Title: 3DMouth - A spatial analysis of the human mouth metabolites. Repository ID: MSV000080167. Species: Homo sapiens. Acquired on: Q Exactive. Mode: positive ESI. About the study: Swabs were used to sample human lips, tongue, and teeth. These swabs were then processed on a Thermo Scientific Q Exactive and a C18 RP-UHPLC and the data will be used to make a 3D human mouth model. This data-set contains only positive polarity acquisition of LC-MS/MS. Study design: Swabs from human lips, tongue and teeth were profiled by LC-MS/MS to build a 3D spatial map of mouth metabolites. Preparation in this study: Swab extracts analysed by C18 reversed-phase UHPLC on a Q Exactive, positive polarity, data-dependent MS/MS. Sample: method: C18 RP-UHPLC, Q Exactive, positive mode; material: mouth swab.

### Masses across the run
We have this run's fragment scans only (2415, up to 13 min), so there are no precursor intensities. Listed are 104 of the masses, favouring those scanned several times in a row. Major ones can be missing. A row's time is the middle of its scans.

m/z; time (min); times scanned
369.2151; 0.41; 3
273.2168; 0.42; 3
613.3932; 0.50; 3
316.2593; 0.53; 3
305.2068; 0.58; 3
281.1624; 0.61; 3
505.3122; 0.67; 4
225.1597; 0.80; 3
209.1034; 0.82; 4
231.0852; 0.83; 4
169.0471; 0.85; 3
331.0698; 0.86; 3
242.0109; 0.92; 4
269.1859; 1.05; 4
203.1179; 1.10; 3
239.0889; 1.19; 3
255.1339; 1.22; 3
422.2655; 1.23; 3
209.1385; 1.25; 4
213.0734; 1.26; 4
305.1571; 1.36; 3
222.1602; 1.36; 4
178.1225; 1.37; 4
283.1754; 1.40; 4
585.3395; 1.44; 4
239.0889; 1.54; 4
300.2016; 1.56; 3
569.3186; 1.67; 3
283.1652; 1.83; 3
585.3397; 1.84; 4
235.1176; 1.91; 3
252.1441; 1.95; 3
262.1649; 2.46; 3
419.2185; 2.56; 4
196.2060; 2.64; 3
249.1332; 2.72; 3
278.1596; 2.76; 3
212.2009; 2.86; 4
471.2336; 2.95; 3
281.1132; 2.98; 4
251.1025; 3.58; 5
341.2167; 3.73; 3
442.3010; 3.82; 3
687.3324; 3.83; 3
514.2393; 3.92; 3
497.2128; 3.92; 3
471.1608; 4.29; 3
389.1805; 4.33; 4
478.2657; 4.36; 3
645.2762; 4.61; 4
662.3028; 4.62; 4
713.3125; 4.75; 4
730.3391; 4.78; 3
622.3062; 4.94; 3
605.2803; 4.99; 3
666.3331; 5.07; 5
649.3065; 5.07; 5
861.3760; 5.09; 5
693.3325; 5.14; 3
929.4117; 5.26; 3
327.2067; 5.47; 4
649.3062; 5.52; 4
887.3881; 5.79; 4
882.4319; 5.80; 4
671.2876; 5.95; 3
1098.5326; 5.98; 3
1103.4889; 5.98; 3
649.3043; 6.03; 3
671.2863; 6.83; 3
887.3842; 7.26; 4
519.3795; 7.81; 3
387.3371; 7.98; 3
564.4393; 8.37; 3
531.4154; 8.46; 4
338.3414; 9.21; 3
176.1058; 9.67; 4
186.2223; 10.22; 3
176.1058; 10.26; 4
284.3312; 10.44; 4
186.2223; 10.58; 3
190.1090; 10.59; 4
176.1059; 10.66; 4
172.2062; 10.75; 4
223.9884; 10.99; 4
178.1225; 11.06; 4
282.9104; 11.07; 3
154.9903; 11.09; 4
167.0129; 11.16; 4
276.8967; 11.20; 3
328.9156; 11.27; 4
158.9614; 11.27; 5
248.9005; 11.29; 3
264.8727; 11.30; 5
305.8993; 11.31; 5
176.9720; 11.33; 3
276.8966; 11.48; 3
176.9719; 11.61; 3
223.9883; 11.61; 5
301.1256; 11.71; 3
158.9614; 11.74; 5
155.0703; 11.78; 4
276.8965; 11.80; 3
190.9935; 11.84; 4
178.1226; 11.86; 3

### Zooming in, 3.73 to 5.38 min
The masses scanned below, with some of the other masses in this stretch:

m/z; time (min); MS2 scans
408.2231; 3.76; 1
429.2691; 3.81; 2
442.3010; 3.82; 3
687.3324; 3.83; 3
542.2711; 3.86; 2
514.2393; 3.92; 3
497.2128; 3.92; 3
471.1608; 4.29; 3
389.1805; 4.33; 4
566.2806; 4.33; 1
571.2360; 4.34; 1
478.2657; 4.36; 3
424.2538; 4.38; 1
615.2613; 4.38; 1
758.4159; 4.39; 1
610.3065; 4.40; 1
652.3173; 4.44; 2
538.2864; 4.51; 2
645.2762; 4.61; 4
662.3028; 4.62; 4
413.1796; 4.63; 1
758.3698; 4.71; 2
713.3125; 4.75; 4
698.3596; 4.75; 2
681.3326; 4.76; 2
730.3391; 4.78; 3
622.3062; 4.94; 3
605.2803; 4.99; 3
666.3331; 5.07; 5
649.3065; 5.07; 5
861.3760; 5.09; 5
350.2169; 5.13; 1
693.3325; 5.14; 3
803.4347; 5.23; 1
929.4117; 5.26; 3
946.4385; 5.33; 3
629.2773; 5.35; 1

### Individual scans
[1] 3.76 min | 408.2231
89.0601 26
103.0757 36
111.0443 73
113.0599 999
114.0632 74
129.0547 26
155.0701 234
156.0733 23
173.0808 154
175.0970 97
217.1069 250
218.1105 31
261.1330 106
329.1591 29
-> Ion C18H34NO9+, likely [M+NH4]+ of C18H30O9; structure open. (p = 0.82).
Annotated peaks: m/z 261.1330 C12H21O6+; m/z 217.1069 C10H17O5+; m/z 175.0970 C8H15O4+; m/z 113.0599 C6H9O2+; m/z 111.0443 C6H7O2+

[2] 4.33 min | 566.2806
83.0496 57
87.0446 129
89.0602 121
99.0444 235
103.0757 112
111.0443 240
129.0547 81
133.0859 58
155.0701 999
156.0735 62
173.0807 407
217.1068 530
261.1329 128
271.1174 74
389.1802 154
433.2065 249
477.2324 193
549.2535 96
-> Candidate ion formulas, none certain: C25H44NO13+, score 0.53; C29H44NO8S+, score 0.11. The first would be C25H40O13 as [M+NH4]+. If C25H44NO13+: peaks explained: 549.2535 C25H41O13+, 477.2324 C22H37O11+, 433.2065 C20H33O10+, 389.1802 C18H29O9+, 271.1174 C13H19O6+, 261.1329 C12H21O6+, 217.1068 C10H17O5+, 133.0859 C6H13O3+, 129.0547 C6H9O3+, 111.0443 C6H7O2+, 103.0757 C5H11O2+, 99.0444 C5H7O2+, 89.0602 C4H9O2+, 87.0446 C4H7O2+, 83.0496 C5H7O+.

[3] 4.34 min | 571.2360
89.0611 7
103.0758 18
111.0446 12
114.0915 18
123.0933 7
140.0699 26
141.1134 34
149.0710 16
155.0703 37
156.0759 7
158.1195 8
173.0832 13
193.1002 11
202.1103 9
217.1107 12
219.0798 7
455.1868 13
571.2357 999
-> Fragments with one fitting formula: 123.0933 C7H11N2+, 89.0611 C4H9O2+. Commonly read as 89.0611 (polyethylene glycol unit), though other structures fit.

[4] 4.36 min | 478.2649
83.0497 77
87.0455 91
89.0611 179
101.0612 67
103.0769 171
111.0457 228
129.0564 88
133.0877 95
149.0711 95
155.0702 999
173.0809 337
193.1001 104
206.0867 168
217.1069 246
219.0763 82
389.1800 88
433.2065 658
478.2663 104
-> Ion C22H40NO10+, likely [M+NH4]+ of C22H36O10; structure open. This scan alone may not settle the call. (p = 0.70).
Annotated peaks: m/z 478.2663 C22H40NO10+ (precursor); m/z 433.2065 C20H33O10+; m/z 389.1800 C18H29O9+; m/z 217.1069 C10H17O5+; m/z 193.1001 C15H13+; m/z 133.0877 C6H13O3+; m/z 129.0564 C6H9O3+; m/z 111.0457 C6H7O2+; m/z 103.0769 C5H11O2+; m/z 101.0612 C5H9O2+; m/z 89.0611 C4H9O2+; m/z 87.0455 C4H7O2+; m/z 83.0497 C5H7O+

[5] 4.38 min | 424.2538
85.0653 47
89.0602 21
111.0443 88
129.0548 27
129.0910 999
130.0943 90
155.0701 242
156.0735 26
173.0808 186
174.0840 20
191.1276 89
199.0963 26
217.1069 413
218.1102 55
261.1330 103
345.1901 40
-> Ion C19H38NO9+, likely [M+NH4]+ of C19H34O9; structure open. (p = 0.87).
Annotated peaks: m/z 345.1901 C17H29O7+; m/z 261.1330 C12H21O6+; m/z 217.1069 C10H17O5+; m/z 191.1276 C9H19O4+; m/z 129.0910 C7H13O2+; m/z 111.0443 C6H7O2+; m/z 85.0653 C5H9O+

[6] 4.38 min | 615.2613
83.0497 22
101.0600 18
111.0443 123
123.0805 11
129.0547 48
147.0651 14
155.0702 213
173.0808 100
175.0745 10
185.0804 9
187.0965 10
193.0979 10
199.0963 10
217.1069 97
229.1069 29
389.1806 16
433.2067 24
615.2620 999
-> Ion C27H44NaO14+, likely [M+Na]+ of C27H44O14; structure open. This ion alone may not settle the call. (p = 0.76).
Annotated peaks: m/z 615.2620 C27H44NaO14+ (precursor); m/z 147.0651 C6H11O4+; m/z 129.0547 C6H9O3+; m/z 123.0805 C8H11O+; m/z 111.0443 C6H7O2+; m/z 101.0600 C5H9O2+; m/z 83.0497 C5H7O+

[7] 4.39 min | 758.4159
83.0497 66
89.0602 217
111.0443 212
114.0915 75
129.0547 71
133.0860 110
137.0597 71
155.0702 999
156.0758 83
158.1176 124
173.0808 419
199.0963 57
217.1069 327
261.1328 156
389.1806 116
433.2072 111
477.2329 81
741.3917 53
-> Best ion formula, uncertain: C34H64NO17+. (p = 0.60).
Annotated peaks: m/z 741.3917 C34H61O17+; m/z 477.2329 C22H37O11+; m/z 433.2072 C20H33O10+; m/z 261.1328 C12H21O6+; m/z 217.1069 C10H17O5+; m/z 199.0963 C10H15O4+; m/z 158.1176 C8H16NO2+; m/z 137.0597 C8H9O2+; m/z 133.0860 C6H13O3+; m/z 129.0547 C6H9O3+; m/z 111.0443 C6H7O2+; m/z 89.0602 C4H9O2+; m/z 83.0497 C5H7O+

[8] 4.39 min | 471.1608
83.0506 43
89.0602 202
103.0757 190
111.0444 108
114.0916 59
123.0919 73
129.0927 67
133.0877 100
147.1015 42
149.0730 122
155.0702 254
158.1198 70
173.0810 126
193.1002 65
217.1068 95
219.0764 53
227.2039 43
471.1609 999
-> Best ion formula, uncertain: C20H32KO10+. (p = 0.56).
Possible structures for C20H32O10 [M+K]+ (probability): 1,4,7,14,17,20-hexaoxacyclohexacosane-8,13,21,26-tetrone, O=C1CCCCC(=O)OCCOCCOC(=O)CCCCC(=O)OCCOCCO1 0.44; none of these 0.56
Annotated peaks: m/z 471.1609 C20H32KO10+ (precursor); m/z 227.2039 C14H27O2+; m/z 219.0764 C11H16KO2+; m/z 217.1068 C10H17O5+; m/z 149.0730 C8H14K+; m/z 147.1015 C7H15O3+; m/z 133.0877 C6H13O3+; m/z 129.0927 C7H13O2+; m/z 111.0444 C6H7O2+; m/z 103.0757 C5H11O2+; m/z 89.0602 C4H9O2+; m/z 83.0506 C5H7O+

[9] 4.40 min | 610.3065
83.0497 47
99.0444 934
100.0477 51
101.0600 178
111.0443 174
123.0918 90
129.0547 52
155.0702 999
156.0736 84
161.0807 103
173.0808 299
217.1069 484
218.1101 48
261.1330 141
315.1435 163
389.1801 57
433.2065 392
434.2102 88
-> Appears at about the same time as scan 6, and the two masses fit one molecule, C27H44O14, as [M+Na]+ there and [M+NH4]+ here. The ion is then C27H48NO14+.
Annotated peaks: m/z 433.2065 C20H33O10+; m/z 389.1801 C18H29O9+; m/z 315.1435 C15H23O7+; m/z 261.1330 C12H21O6+; m/z 217.1069 C10H17O5+; m/z 161.0807 C7H13O4+; m/z 129.0547 C6H9O3+; m/z 111.0443 C6H7O2+; m/z 101.0600 C5H9O2+; m/z 99.0444 C5H7O2+; m/z 83.0497 C5H7O+

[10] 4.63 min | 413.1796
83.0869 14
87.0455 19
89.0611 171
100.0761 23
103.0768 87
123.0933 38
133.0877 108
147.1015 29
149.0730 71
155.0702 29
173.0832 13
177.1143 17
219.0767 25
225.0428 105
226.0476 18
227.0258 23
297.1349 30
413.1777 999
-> Ion C18H30NaO9+, likely [M+Na]+ of C18H30O9; structure open. This ion alone may not settle the call. (p = 0.93).
Annotated peaks: m/z 413.1777 C18H30NaO9+ (precursor); m/z 177.1143 C8H17O4+; m/z 147.1015 C7H15O3+; m/z 133.0877 C6H13O3+; m/z 103.0768 C5H11O2+; m/z 89.0611 C4H9O2+; m/z 87.0455 C4H7O2+; m/z 83.0869 C6H11+

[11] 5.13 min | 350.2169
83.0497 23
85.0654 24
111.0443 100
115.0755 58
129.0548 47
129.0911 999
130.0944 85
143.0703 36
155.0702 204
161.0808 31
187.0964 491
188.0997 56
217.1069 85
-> Ion C16H32NO7+, likely [M+NH4]+ of C16H28O7; structure open. (p = 0.99).
Annotated peaks: m/z 217.1069 C10H17O5+; m/z 187.0964 C9H15O4+; m/z 129.0911 C7H13O2+; m/z 129.0548 C6H9O3+; m/z 115.0755 C6H11O2+; m/z 111.0443 C6H7O2+

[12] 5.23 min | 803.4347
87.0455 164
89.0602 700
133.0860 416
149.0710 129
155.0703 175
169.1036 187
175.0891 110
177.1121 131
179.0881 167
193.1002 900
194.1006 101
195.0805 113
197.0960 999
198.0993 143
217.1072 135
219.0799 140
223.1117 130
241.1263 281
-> Fragments with one fitting formula: 89.0602 C4H9O2+, 87.0455 C4H7O2+. Commonly read as 89.0602 (polyethylene glycol unit), though other structures fit.

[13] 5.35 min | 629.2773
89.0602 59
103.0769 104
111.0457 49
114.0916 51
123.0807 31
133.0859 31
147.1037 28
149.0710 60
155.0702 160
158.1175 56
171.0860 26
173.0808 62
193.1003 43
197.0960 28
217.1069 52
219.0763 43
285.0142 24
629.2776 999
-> Ion C28H46NaO14+, likely [M+Na]+ of C28H46O14; structure open. This ion alone may not settle the call. (p = 0.89).
Annotated peaks: m/z 629.2776 C28H46NaO14+ (precursor); m/z 147.1037 C7H15O3+; m/z 133.0859 C6H13O3+; m/z 123.0807 C8H11O+; m/z 111.0457 C6H7O2+; m/z 103.0769 C5H11O2+; m/z 89.0602 C4H9O2+

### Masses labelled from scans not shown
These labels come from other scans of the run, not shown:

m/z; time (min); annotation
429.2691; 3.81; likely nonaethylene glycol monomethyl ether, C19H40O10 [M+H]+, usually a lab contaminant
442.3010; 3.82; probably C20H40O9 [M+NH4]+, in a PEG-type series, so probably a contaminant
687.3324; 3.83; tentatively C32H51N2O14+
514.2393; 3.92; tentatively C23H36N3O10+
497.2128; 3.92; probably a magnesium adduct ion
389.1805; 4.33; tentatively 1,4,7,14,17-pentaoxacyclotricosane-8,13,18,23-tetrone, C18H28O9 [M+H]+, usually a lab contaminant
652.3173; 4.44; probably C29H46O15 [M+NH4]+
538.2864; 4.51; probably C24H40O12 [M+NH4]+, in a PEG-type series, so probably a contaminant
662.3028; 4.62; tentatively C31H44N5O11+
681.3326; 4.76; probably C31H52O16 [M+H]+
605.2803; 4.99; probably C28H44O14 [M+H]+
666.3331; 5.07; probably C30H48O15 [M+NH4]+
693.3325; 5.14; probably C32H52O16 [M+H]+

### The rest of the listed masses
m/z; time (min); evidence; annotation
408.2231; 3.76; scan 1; probably C18H30O9 [M+NH4]+
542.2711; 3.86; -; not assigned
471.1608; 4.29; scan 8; tentatively C20H32KO10+
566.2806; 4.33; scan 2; not assigned
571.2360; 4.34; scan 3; not assigned
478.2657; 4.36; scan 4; probably C22H36O10 [M+NH4]+
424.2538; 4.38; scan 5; probably C19H34O9 [M+NH4]+
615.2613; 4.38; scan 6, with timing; probably [M+Na]+ of the molecule that gives 610.3065 (C27H44O14)
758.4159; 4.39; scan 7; tentatively C34H64NO17+, in a PEG-type series, so probably a contaminant
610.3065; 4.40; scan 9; probably C27H44O14 [M+NH4]+
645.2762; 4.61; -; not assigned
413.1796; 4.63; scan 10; probably C18H30O9 [M+Na]+
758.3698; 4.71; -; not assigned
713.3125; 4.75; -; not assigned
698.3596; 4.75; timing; probably [M+NH4]+ of the molecule that gives 681.3326 (C31H52O16)
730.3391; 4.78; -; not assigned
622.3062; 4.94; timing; probably [M+NH4]+ of the molecule that gives 605.2803 (C28H44O14)
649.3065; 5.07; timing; probably [M+H]+ of the molecule that gives 666.3331 (C30H48O15)
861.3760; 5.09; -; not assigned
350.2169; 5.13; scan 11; probably C16H28O7 [M+NH4]+
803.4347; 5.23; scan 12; not assigned
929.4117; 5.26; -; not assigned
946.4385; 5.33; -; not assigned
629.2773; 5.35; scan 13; probably C28H46O14 [M+Na]+

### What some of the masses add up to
- At 4.40 min, 2 masses probably come from one molecule, C27H44O14: 610.3065 [M+NH4]+ and 615.2613 [M+Na]+.
- At 4.76 min, 2 masses probably come from one molecule, C31H52O16: 681.3326 [M+H]+ and 698.3596 [M+NH4]+.
- At 4.99 min, 2 masses probably come from one molecule, C28H44O14: 605.2803 [M+H]+ and 622.3062 [M+NH4]+.
- At 5.07 min, 2 masses probably come from one molecule, C30H48O15: 666.3331 [M+NH4]+ and 649.3065 [M+H]+.